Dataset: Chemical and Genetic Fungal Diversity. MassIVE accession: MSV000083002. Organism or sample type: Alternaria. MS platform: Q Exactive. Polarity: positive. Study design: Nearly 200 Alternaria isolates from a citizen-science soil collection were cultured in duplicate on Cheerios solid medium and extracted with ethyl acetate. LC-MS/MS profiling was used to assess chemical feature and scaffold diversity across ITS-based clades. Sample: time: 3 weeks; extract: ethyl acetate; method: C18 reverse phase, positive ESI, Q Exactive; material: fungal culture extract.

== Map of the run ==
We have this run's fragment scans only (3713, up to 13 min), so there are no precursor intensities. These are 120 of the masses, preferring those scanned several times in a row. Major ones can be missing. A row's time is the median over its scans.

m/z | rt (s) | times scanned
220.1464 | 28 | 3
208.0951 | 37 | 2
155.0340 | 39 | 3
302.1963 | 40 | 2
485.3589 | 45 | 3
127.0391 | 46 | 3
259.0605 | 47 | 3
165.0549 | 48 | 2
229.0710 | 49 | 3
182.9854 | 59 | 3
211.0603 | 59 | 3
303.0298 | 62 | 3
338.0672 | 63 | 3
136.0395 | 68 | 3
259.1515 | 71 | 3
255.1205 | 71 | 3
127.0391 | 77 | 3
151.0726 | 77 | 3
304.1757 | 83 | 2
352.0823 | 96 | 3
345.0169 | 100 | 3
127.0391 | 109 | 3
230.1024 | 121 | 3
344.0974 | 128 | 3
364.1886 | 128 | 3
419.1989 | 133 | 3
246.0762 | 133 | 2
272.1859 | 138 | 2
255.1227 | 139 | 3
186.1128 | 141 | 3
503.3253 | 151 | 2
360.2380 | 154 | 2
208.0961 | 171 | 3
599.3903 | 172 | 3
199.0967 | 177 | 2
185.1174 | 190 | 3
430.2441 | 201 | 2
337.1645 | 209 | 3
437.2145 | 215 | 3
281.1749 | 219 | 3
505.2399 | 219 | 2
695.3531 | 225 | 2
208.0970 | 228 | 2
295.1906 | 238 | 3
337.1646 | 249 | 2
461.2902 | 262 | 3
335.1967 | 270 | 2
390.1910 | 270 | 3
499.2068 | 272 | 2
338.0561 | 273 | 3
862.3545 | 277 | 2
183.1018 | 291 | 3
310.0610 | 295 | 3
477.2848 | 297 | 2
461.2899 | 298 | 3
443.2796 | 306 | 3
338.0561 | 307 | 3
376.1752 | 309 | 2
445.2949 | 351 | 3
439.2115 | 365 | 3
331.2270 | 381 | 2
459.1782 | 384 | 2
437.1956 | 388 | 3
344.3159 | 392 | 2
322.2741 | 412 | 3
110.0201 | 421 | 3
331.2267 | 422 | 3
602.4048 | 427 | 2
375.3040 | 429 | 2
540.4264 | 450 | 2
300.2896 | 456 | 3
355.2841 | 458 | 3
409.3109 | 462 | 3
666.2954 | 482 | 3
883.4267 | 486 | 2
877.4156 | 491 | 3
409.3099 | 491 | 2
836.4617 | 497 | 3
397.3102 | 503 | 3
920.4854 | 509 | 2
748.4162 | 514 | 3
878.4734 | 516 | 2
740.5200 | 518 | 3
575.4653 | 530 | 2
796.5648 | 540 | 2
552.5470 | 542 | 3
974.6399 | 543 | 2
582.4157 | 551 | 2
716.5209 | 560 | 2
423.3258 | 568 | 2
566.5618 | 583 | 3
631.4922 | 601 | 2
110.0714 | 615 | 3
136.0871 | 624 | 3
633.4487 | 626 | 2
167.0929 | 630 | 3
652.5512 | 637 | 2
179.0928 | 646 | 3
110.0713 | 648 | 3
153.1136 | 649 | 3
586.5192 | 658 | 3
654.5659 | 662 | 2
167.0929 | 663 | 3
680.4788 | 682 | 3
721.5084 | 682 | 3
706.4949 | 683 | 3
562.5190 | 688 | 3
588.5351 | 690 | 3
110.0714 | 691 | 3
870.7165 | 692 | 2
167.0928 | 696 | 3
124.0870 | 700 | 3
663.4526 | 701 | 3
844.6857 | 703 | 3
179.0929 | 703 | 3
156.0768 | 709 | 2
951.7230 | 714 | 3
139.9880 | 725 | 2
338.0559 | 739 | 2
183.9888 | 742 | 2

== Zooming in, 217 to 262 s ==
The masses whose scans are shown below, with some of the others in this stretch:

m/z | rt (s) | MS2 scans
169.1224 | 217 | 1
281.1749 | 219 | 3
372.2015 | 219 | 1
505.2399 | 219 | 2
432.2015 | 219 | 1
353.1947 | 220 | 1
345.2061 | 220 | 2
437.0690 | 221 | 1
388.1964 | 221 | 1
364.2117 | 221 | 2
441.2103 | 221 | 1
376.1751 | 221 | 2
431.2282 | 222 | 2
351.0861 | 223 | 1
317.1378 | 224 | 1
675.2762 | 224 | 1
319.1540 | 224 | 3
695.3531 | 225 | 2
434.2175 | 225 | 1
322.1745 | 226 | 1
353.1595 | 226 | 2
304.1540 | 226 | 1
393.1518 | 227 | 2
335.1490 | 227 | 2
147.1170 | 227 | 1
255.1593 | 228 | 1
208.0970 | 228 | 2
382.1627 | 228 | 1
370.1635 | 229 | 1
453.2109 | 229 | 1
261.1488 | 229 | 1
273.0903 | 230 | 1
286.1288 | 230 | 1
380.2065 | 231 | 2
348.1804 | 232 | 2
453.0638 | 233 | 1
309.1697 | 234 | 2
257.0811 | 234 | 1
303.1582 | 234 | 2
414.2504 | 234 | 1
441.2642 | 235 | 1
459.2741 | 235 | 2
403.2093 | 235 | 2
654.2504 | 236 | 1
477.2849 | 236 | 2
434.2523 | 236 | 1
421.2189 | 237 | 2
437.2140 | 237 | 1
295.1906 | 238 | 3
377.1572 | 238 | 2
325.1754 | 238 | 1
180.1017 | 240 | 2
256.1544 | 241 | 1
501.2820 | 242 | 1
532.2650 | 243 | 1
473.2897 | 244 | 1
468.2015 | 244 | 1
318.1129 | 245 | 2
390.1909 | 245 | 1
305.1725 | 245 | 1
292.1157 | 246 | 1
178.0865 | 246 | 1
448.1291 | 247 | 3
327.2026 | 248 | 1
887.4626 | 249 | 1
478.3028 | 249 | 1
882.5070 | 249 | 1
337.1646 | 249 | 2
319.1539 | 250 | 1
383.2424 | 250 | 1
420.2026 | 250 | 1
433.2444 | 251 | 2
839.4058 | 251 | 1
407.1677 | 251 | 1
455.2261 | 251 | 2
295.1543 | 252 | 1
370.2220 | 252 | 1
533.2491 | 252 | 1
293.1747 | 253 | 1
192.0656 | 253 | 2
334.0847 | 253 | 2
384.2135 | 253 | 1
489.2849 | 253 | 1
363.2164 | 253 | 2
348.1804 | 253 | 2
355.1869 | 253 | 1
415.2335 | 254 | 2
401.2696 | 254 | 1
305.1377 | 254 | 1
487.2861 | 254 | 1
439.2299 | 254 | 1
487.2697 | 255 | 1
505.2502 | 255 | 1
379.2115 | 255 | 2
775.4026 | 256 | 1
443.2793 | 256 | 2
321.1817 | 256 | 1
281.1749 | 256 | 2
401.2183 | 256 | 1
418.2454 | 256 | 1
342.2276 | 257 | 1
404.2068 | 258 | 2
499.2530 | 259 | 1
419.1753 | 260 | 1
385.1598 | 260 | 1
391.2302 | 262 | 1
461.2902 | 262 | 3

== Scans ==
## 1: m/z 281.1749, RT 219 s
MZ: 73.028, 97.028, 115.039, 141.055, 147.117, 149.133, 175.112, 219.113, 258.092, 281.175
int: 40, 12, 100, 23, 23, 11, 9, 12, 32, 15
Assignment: Likely formula C16H24O4 ([M+H]+, ion C16H25O4+).
Peak assignments:
73.028 C3H5O2+
97.028 C5H5O2+
115.039 C5H7O3+
141.055 C7H9O3+
147.117 C11H15+
149.133 C11H17+
175.112 C12H15O+
281.175 C16H25O4+ (precursor)

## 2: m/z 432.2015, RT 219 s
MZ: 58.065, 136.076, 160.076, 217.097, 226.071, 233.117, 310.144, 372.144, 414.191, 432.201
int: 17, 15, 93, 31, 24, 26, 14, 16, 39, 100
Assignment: Composition C23H30NO7+; not identified further.
Peak assignments:
58.065 C3H8N+
136.076 C8H10NO+
160.076 C10H10NO+
226.071 C10H12NO5+
233.117 C14H17O3+
310.144 C19H20NO3+
372.144 C20H22NO6+
414.191 C23H28NO6+
432.201 C23H30NO7+ (precursor)

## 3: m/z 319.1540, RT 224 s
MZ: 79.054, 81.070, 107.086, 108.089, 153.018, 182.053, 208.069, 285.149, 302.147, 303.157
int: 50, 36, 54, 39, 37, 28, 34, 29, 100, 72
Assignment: Likely formula C18H22O5 ([M+H]+, ion C18H23O5+).

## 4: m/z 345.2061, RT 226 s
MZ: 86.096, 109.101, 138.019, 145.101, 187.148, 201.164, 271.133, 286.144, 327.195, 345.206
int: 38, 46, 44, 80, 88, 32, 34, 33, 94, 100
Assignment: Neutral losses: H2O to 327.195. Small ions: 145.101 C11H13+, 109.101 C8H13+, 86.096 C5H12N+. No formula scored well. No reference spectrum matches.

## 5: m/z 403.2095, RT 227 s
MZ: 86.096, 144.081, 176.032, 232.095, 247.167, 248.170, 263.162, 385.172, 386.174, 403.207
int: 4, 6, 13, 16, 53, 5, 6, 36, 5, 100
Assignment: Likely formula C21H32O6 ([M+Na]+, ion C21H32NaO6+). This scan alone may not settle the call.
Peak assignments:
247.167 C14H24NaO2+
263.162 C14H24NaO3+
403.207 C21H32NaO6+ (precursor)

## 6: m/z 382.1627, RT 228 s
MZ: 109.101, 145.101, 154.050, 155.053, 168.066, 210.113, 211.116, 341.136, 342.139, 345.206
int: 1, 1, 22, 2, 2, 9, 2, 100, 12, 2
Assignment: Ion formula probably C20H25NNaO5+.
Peak assignments:
154.050 C7H8NO3+
210.113 C11H16NO3+
341.136 C18H22NaO5+

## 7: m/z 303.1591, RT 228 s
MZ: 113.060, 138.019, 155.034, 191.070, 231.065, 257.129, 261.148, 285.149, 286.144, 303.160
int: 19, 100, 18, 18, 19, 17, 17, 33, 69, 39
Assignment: Composition C18H23O4+; not identified further.
Peak assignments:
113.060 C6H9O2+
155.034 C7H7O4+
191.070 C11H11O3+
231.065 C13H11O4+
261.148 C16H21O3+
285.149 C18H21O3+
303.160 C18H23O4+ (precursor)

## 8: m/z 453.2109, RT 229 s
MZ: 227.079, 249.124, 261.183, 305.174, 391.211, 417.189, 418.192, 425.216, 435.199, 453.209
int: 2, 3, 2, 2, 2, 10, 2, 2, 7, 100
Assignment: Likely formula C22H30N4O5 ([M+Na]+, ion C22H30N4NaO5+). Likely class: Carboxylic acids and derivatives. This ion alone may not settle the call.
Peak assignments:
227.079 C11H12N2NaO2+
249.124 C13H17N2O3+
261.183 C15H26NaO2+
391.211 C21H28N4NaO2+
425.216 C21H30N4NaO4+
453.209 C22H30N4NaO5+ (precursor)

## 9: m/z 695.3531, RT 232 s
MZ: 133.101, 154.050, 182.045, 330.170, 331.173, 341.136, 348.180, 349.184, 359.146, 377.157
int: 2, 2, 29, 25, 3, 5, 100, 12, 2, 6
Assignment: Ion formula probably C38H51N2O10+.
Peak assignments:
182.045 C8H8NO4+
330.170 C19H24NO4+
348.180 C19H26NO5+
377.157 C15H25N2O9+

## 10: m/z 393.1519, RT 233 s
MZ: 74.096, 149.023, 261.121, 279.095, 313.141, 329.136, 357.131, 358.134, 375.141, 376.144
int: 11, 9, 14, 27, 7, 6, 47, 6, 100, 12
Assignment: Ion formula probably C18H26NaO8+. This ion alone may not settle the call.
Peak assignments:
149.023 C8H5O3+
313.141 C17H22NaO4+
329.136 C17H22NaO5+
375.141 C18H24NaO7+

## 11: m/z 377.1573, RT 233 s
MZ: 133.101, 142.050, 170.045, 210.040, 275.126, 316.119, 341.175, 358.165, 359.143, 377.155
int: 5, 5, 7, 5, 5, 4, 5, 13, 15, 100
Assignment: Composition C18H26NaO7+; not identified further. This scan alone may not settle the call.

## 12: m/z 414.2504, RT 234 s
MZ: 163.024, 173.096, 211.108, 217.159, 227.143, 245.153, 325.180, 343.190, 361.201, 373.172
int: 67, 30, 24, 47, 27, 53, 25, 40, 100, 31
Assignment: Ion formula probably C21H36NO7+. This scan alone may not settle the call.
Peak assignments:
163.024 C5H7O6+
173.096 C12H13O+
217.159 C15H21O+
227.143 C16H19O+
325.180 C21H25O3+
343.190 C21H27O4+
361.201 C21H29O5+

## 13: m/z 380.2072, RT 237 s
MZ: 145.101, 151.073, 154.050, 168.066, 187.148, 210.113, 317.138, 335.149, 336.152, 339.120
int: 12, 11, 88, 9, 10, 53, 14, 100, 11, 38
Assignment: Ion formula probably C20H30NO6+. This scan alone may not settle the call.
Peak assignments:
145.101 C11H13+
154.050 C7H8NO3+
168.066 C8H10NO3+
187.148 C14H19+
210.113 C11H16NO3+
317.138 C18H21O5+
335.149 C18H23O6+

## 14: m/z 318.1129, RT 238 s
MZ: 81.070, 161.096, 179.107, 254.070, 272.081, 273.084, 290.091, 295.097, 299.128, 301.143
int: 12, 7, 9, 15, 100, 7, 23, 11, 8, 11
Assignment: Small ions: 81.070 C6H9+. No formula scored well. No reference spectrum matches.

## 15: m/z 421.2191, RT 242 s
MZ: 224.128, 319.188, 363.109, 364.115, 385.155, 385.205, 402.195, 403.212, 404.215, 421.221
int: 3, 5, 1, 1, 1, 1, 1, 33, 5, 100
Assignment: Ion formula probably C21H34NaO7+. This scan alone may not settle the call.

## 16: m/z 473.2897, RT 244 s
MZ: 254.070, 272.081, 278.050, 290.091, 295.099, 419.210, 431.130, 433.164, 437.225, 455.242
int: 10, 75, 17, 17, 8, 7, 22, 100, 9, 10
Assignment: Composition C28H41O6+; not identified further. This scan alone may not settle the call. Much of the strong signal is not assigned to this ion.

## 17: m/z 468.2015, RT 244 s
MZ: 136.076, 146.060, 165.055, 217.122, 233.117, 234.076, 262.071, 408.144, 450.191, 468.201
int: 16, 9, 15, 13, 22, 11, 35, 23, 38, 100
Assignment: Composition C26H30NO7+; not identified further.
Peak assignments:
136.076 C8H10NO+
146.060 C9H8NO+
165.055 C9H9O3+
217.122 C14H17O2+
233.117 C14H17O3+
234.076 C12H12NO4+
262.071 C13H12NO5+
408.144 C23H22NO6+
450.191 C26H28NO6+
468.201 C26H30NO7+ (precursor)

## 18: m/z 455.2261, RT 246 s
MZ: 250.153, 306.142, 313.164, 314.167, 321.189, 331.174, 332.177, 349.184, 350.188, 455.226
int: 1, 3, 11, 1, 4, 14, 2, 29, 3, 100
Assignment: Tentatively CC(C)CC1NC(=O)C(C)N(C)C(=O)CNC(=O)C(C(O)c2ccccc2)N(C)C1=O or a related isomer (C22H32N4O5, [M+Na]+).
Peak assignments:
306.142 C13H21N3NaO4+
313.164 C15H22N4NaO2+
321.189 C14H26N4NaO3+
331.174 C15H24N4NaO3+
349.184 C15H26N4NaO4+
455.226 C22H32N4NaO5+ (precursor)

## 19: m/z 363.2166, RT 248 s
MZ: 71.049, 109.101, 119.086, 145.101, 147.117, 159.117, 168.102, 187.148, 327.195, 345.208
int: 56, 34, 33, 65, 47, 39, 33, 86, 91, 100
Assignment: Likely formula C21H30O5 ([M+H]+, ion C21H31O5+).
Peak assignments:
71.049 C4H7O+
109.101 C8H13+
119.086 C9H11+
145.101 C11H13+
147.117 C11H15+
159.117 C12H15+
187.148 C14H19+
327.195 C21H27O3+

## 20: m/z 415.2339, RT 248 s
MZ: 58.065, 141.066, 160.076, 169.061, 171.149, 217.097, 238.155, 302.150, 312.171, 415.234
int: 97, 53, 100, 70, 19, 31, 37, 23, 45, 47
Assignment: Tentatively Tentoxin, CC(C)CC1NC(=O)C(C)N(C)C(=O)CNC(=O)C(=Cc2ccccc2)N(C)C1=O or a related isomer (C22H30N4O4, [M+H]+). Likely class: Carboxylic acids and derivatives.
Peak assignments:
58.065 C3H8N+
141.066 C6H9N2O2+
160.076 C10H10NO+
169.061 C7H9N2O3+
171.149 C9H19N2O+
217.097 C12H13N2O2+
238.155 C12H20N3O2+
302.150 C16H20N3O3+
312.171 C18H22N3O2+
415.234 C22H31N4O4+ (precursor)

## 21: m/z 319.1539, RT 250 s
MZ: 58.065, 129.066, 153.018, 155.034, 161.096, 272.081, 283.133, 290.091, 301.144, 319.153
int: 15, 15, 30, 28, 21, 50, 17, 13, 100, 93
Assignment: Likely formula C18H22O5 ([M+H]+, ion C18H23O5+).
Possible structures for C18H22O5 [M+H]+ (probability):
Zearalenone, CC1CCCC(=O)CCCC=Cc2cc(O)cc(O)c2C(=O)O1, p=0.10
Nigrosporapyrone A, COc1cc(C2C(C)C=CC3C(O)CCCC32)oc(=O)c1C=O, p=0.05
something else, p=0.85
Peak assignments:
153.018 C7H5O4+
155.034 C7H7O4+
161.096 C11H13O+
283.133 C18H19O3+
301.144 C18H21O4+
319.153 C18H23O5+ (precursor)

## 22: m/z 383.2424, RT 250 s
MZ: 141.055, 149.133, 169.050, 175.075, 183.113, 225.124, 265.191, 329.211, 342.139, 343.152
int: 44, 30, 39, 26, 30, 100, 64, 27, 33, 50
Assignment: Neutral losses: 3 H2O to 329.211. Small ions: 169.050 C8H9O4+, 149.133 C11H17+, 141.055 C7H9O3+. No formula scored well. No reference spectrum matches.

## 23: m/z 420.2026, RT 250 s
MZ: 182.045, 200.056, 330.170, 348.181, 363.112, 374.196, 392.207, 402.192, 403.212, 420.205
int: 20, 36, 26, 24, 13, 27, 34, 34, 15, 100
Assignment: Neutral losses: H2O to 402.192, CO to 392.207, CH2O2 to 374.196. Formula candidates: C22H30NO7+ 0.85. Top candidate: [M+H]+ of C22H29NO7. Under C22H30NO7+: peaks explained: 402.192 C22H28NO6+, 392.207 C21H30NO6+, 374.196 C21H28NO5+, 348.181 C19H26NO5+, 330.170 C19H24NO4+, 200.056 C8H10NO5+, 182.045 C8H8NO4+. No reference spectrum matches.

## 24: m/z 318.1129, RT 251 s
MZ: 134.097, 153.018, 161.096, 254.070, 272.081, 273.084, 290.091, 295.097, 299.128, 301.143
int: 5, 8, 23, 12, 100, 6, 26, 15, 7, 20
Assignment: Small ions: 134.097 C9H12N+. No formula scored well. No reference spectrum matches.

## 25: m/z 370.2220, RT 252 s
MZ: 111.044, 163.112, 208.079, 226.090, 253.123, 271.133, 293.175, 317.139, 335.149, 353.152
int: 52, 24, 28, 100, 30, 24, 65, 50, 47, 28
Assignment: Ion formula probably C19H32NO6+. This scan alone may not settle the call.
Peak assignments:
111.044 C6H7O2+
163.112 C11H15O+
253.123 C17H17O2+
271.133 C17H19O3+
293.175 C17H25O4+

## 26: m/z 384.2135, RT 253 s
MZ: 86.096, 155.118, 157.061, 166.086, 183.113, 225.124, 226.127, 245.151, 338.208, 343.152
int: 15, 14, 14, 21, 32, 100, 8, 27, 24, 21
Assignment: Neutral losses: CH2O2 to 338.208. Small ions: 166.086 C9H12NO2+, 157.061 C6H9N2O3+, 155.118 C8H15N2O+, 86.096 C5H12N+. Formula candidates: C18H30N3O6+ 0.41. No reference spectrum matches.

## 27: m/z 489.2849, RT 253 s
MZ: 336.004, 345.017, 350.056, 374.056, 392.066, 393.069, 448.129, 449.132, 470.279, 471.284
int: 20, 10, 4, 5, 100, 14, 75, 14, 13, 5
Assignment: Composition C28H41O7+; not identified further. This scan alone may not settle the call. Much of the strong signal is not assigned to this ion.

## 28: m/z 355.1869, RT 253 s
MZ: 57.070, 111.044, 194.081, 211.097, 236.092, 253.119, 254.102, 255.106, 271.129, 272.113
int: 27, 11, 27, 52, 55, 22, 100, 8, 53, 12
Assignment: Ion formula probably C17H27N2O6+.
Peak assignments:
57.070 C4H9+
111.044 C6H7O2+
194.081 C10H12NO3+
211.097 C11H15O4+
236.092 C12H14NO4+
253.119 C12H17N2O4+
254.102 C12H16NO5+
271.129 C12H19N2O5+
272.113 C12H18NO6+

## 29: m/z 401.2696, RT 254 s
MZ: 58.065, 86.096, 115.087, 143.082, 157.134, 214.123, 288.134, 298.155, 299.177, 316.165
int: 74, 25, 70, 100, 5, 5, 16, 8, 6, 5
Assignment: Small ions: 143.082 C6H11N2O2+, 115.087 C5H11N2O+, 86.096 C5H12N+, 58.065 C3H8N+. No formula scored well. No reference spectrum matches.

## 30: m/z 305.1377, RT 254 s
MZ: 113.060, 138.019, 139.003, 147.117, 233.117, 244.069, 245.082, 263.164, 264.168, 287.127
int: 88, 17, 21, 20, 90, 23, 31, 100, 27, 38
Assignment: Composition C17H21O5+; not identified further. May be an in-source fragment.
Peak assignments:
113.060 C6H9O2+
147.117 C11H15+
233.117 C14H17O3+
245.082 C14H13O4+
287.127 C17H19O4+

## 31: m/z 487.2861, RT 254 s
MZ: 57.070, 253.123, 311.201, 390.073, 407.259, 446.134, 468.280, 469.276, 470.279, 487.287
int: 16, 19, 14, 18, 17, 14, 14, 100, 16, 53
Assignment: Neutral losses: H2O to 469.276. Small ions: 57.070 C4H9+. No formula scored well. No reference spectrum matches.

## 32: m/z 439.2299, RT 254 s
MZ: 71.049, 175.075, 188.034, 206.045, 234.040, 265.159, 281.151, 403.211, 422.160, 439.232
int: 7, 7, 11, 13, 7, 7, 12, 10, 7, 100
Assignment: Ion formula probably C21H36NaO8+.
Peak assignments:
71.049 C4H7O+
175.075 C11H11O2+
265.159 C19H21O+
439.232 C21H36NaO8+ (precursor)

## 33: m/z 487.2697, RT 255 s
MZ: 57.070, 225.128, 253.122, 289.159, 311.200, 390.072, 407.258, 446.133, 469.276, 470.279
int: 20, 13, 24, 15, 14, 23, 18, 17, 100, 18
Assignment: Ion formula probably C28H39O7+. This scan alone may not settle the call. Much of the strong signal is not assigned to this ion.

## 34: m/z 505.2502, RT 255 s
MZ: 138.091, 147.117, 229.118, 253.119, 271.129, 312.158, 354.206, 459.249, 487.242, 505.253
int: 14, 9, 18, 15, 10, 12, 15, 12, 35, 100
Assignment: Small ions: 147.117 C11H15+, 138.091 C8H12NO+. No formula scored well. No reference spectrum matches.

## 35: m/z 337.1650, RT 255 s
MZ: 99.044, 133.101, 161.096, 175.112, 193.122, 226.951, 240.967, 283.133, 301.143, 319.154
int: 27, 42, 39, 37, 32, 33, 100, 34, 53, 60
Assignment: Likely formula C18H24O6 ([M+H]+, ion C18H25O6+).
Possible structures for C18H24O6 [M+H]+ (probability):
Dihydrotetrodecamycin, CC1OC(=O)C2=C1OC1C(O)C3(O)CCCCC3C(C)(C2=O)C1C, p=0.05
CC(CCC(=O)O)C1=CCC2(C)OC3=C(CC12)C(=O)C(O)CC3O (in silico), p=0.03
something else, p=0.92
Peak assignments:
99.044 C5H7O2+
133.101 C10H13+
161.096 C11H13O+
175.112 C12H15O+
193.122 C12H17O2+
283.133 C18H19O3+
301.143 C18H21O4+
319.154 C18H23O5+

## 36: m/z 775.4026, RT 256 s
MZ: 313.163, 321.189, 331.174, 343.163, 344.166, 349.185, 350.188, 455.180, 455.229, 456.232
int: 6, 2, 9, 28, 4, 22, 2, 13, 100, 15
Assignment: Likely COCN(CO)c1nc(N(COC)COC)nc(N(COC)COC)n1 (C14H28N6O6, [2M+Na]+). This ion alone may not settle the call.

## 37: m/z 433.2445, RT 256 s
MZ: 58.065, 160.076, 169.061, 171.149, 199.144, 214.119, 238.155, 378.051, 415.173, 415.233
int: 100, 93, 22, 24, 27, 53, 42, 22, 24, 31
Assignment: Appears at about the same time as scan 18, and together they fit one molecule, C22H32N4O5, as [M+Na]+ there and [M+H]+ here. Tentatively CC(C)CC1NC(=O)C(C)N(C)C(=O)CNC(=O)C(C(O)c2ccccc2)N(C)C1=O or a related isomer (C22H32N4O5, [M+H]+). Likely class: Carboxylic acids and derivatives.
Peak assignments:
58.065 C3H8N+
160.076 C10H10NO+
169.061 C7H9N2O3+
171.149 C9H19N2O+
199.144 C10H19N2O2+
214.119 C9H16N3O3+
238.155 C12H20N3O2+
415.233 C22H31N4O4+

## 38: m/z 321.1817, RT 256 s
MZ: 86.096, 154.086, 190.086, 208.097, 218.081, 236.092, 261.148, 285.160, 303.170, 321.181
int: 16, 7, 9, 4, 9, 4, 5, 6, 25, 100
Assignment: Reads as metal adduct ion.

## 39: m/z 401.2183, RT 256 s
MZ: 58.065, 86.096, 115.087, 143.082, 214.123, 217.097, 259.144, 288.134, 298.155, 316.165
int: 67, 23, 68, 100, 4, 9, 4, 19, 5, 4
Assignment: Tentatively CC(C)CC1NC(=O)C(C)N(C)C(=O)CNC(=O)C(=Cc2ccccc2)NC1=O or a related isomer (C21H28N4O4, [M+H]+).
Possible structures for C21H28N4O4 [M+H]+ (probability):
CC(C)CC1NC(=O)C(C)N(C)C(=O)CNC(=O)C(=Cc2ccccc2)NC1=O, p=0.28
something else, p=0.72
Peak assignments:
58.065 C3H8N+
86.096 C5H12N+
115.087 C5H11N2O+
143.082 C6H11N2O2+
214.123 C14H16NO+
217.097 C12H13N2O2+
259.144 C15H19N2O2+
288.134 C15H18N3O3+
298.155 C17H20N3O2+

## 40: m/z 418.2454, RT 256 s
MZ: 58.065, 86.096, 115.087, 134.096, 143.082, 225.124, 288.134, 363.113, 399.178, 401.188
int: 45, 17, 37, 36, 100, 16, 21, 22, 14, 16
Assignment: Comes out with scan 39, and together they fit one molecule, C21H28N4O4, as [M+H]+ there and [M+NH4]+ here. That would make the ion C21H32N5O4+.
Peak assignments:
58.065 C3H8N+
86.096 C5H12N+
115.087 C5H11N2O+
134.096 C9H12N+
143.082 C6H11N2O2+
225.124 C11H17N2O3+
288.134 C15H18N3O3+

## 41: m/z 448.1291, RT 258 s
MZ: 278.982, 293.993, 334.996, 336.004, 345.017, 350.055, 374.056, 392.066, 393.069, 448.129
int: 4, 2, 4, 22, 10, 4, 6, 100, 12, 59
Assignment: Reads as metal adduct ion.

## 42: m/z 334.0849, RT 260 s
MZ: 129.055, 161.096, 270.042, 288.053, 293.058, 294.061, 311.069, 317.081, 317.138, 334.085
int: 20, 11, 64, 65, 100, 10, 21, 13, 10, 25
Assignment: Small ions: 129.055 C6H9O3+. No formula scored well. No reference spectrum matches.

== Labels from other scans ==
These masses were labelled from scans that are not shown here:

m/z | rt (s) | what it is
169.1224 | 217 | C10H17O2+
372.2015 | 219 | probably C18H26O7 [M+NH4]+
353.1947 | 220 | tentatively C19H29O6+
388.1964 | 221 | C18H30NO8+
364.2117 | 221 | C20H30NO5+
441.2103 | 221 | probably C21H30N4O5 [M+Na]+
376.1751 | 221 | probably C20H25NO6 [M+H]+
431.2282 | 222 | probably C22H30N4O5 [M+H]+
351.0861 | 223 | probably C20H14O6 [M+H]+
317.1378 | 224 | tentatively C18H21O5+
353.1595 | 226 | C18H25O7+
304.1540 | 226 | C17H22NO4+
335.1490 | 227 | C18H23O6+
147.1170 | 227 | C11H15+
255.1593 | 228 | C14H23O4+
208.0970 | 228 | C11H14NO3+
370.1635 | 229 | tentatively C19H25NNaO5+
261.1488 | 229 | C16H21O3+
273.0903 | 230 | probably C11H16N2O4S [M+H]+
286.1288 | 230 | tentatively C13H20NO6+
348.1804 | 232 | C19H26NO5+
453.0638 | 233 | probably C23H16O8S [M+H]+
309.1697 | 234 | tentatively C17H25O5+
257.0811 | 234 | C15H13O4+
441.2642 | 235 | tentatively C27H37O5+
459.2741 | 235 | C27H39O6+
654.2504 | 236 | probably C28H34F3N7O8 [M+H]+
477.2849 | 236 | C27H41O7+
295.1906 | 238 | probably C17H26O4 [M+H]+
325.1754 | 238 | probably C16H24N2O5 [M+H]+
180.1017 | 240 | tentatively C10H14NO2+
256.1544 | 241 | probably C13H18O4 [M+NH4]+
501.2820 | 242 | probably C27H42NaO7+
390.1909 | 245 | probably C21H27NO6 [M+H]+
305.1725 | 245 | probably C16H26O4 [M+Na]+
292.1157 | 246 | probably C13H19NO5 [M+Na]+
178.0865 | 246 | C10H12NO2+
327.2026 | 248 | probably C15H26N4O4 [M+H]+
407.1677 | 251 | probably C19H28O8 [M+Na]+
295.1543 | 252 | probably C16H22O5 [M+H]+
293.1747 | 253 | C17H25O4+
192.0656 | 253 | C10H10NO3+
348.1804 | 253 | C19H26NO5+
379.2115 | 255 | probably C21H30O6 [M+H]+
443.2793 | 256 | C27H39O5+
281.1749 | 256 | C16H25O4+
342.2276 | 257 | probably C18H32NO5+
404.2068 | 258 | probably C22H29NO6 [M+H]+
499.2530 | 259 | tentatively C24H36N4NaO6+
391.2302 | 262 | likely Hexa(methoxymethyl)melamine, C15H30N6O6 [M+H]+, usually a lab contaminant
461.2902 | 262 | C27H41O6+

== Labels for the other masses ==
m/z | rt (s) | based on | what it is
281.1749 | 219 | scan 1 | probably C16H24O4 [M+H]+
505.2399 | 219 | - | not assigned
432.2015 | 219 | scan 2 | C23H30NO7+
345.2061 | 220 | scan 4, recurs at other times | not assigned (perhaps background, or a peak's tail)
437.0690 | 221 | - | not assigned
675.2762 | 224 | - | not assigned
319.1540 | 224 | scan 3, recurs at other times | probably C18H22O5 [M+H]+ (perhaps background, or a peak's tail)
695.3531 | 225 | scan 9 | tentatively C38H51N2O10+
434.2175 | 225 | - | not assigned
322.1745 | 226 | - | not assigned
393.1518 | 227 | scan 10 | tentatively C18H26NaO8+
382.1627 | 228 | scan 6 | tentatively C20H25NNaO5+
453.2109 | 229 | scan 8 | probably C22H30N4O5 [M+Na]+
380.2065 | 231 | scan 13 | tentatively C20H30NO6+
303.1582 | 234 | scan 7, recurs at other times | C18H23O4+ (perhaps background, or a peak's tail)
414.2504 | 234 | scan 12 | tentatively C21H36NO7+
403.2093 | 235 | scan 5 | probably C21H32O6 [M+Na]+
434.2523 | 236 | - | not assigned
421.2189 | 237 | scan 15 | tentatively C21H34NaO7+
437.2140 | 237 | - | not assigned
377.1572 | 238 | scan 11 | probably C18H26NaO7+
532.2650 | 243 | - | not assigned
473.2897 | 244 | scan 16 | probably C28H41O6+ (the spectrum may be mixed)
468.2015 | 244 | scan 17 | C26H30NO7+
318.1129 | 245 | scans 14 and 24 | not assigned
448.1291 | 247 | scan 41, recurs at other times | probably a metal adduct ion (perhaps background, or a peak's tail)
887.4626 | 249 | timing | probably [2M+Na]+ of the molecule that gives 433.2444 (C22H32N4O5)
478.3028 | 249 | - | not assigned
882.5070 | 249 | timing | probably [2M+NH4]+ of the molecule that gives 433.2444 (C22H32N4O5)
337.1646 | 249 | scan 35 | probably C18H24O6 [M+H]+
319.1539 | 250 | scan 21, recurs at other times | probably C18H22O5 [M+H]+ (perhaps background, or a peak's tail)
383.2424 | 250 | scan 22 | not assigned
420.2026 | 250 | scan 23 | not assigned
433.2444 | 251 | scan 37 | tentatively CC(C)CC1NC(=O)C(C)N(C)C(=O)CNC(=O)C(C(O)c2ccccc2)N(C)C1=O or an isomer, C22H32N4O5 [M+H]+
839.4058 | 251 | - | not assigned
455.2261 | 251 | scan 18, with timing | probably [M+Na]+ of the molecule that gives 433.2444 (C22H32N4O5)
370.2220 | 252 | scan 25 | tentatively C19H32NO6+
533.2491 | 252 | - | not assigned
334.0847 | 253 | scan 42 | not assigned
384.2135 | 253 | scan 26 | not assigned
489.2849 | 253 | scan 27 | probably C28H41O7+ (the spectrum may be mixed)
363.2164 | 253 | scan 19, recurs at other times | probably C21H30O5 [M+H]+ (perhaps background, or a peak's tail)
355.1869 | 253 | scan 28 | tentatively C17H27N2O6+
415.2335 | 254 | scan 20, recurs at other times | tentatively Tentoxin or an isomer, C22H30N4O4 [M+H]+ (perhaps background, or a peak's tail)
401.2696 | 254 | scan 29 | not assigned
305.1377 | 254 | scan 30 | C17H21O5+
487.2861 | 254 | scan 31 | not assigned
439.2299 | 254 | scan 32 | tentatively C21H36NaO8+
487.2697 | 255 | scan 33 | tentatively C28H39O7+ (the spectrum may be mixed)
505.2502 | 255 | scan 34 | not assigned
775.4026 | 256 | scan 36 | likely COCN(CO)c1nc(N(COC)COC)nc(N(COC)COC)n1, C14H28N6O6 [2M+Na]+, usually a lab contaminant
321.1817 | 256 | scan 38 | probably a metal adduct ion
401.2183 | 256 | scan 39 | tentatively CC(C)CC1NC(=O)C(C)N(C)C(=O)CNC(=O)C(=Cc2ccccc2)NC1=O or an isomer, C21H28N4O4 [M+H]+
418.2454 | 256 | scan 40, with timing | probably [M+NH4]+ of the molecule that gives 401.2183 (C21H28N4O4)
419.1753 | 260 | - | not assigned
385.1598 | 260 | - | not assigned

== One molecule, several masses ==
- At 251 s, 4 masses probably come from one molecule, tentatively CC(C)CC1NC(=O)C(C)N(C)C(=O)CNC(=O)C(C(O)c2ccccc2)N(C)C1=O or an isomer (C22H32N4O5): 433.2444 [M+H]+, 455.2261 [M+Na]+, 887.4626 [2M+Na]+ and 882.5070 [2M+NH4]+.
- At 256 s, 2 masses probably come from one molecule, tentatively CC(C)CC1NC(=O)C(C)N(C)C(=O)CNC(=O)C(=Cc2ccccc2)NC1=O or an isomer (C21H28N4O4): 401.2183 [M+H]+ and 418.2454 [M+NH4]+.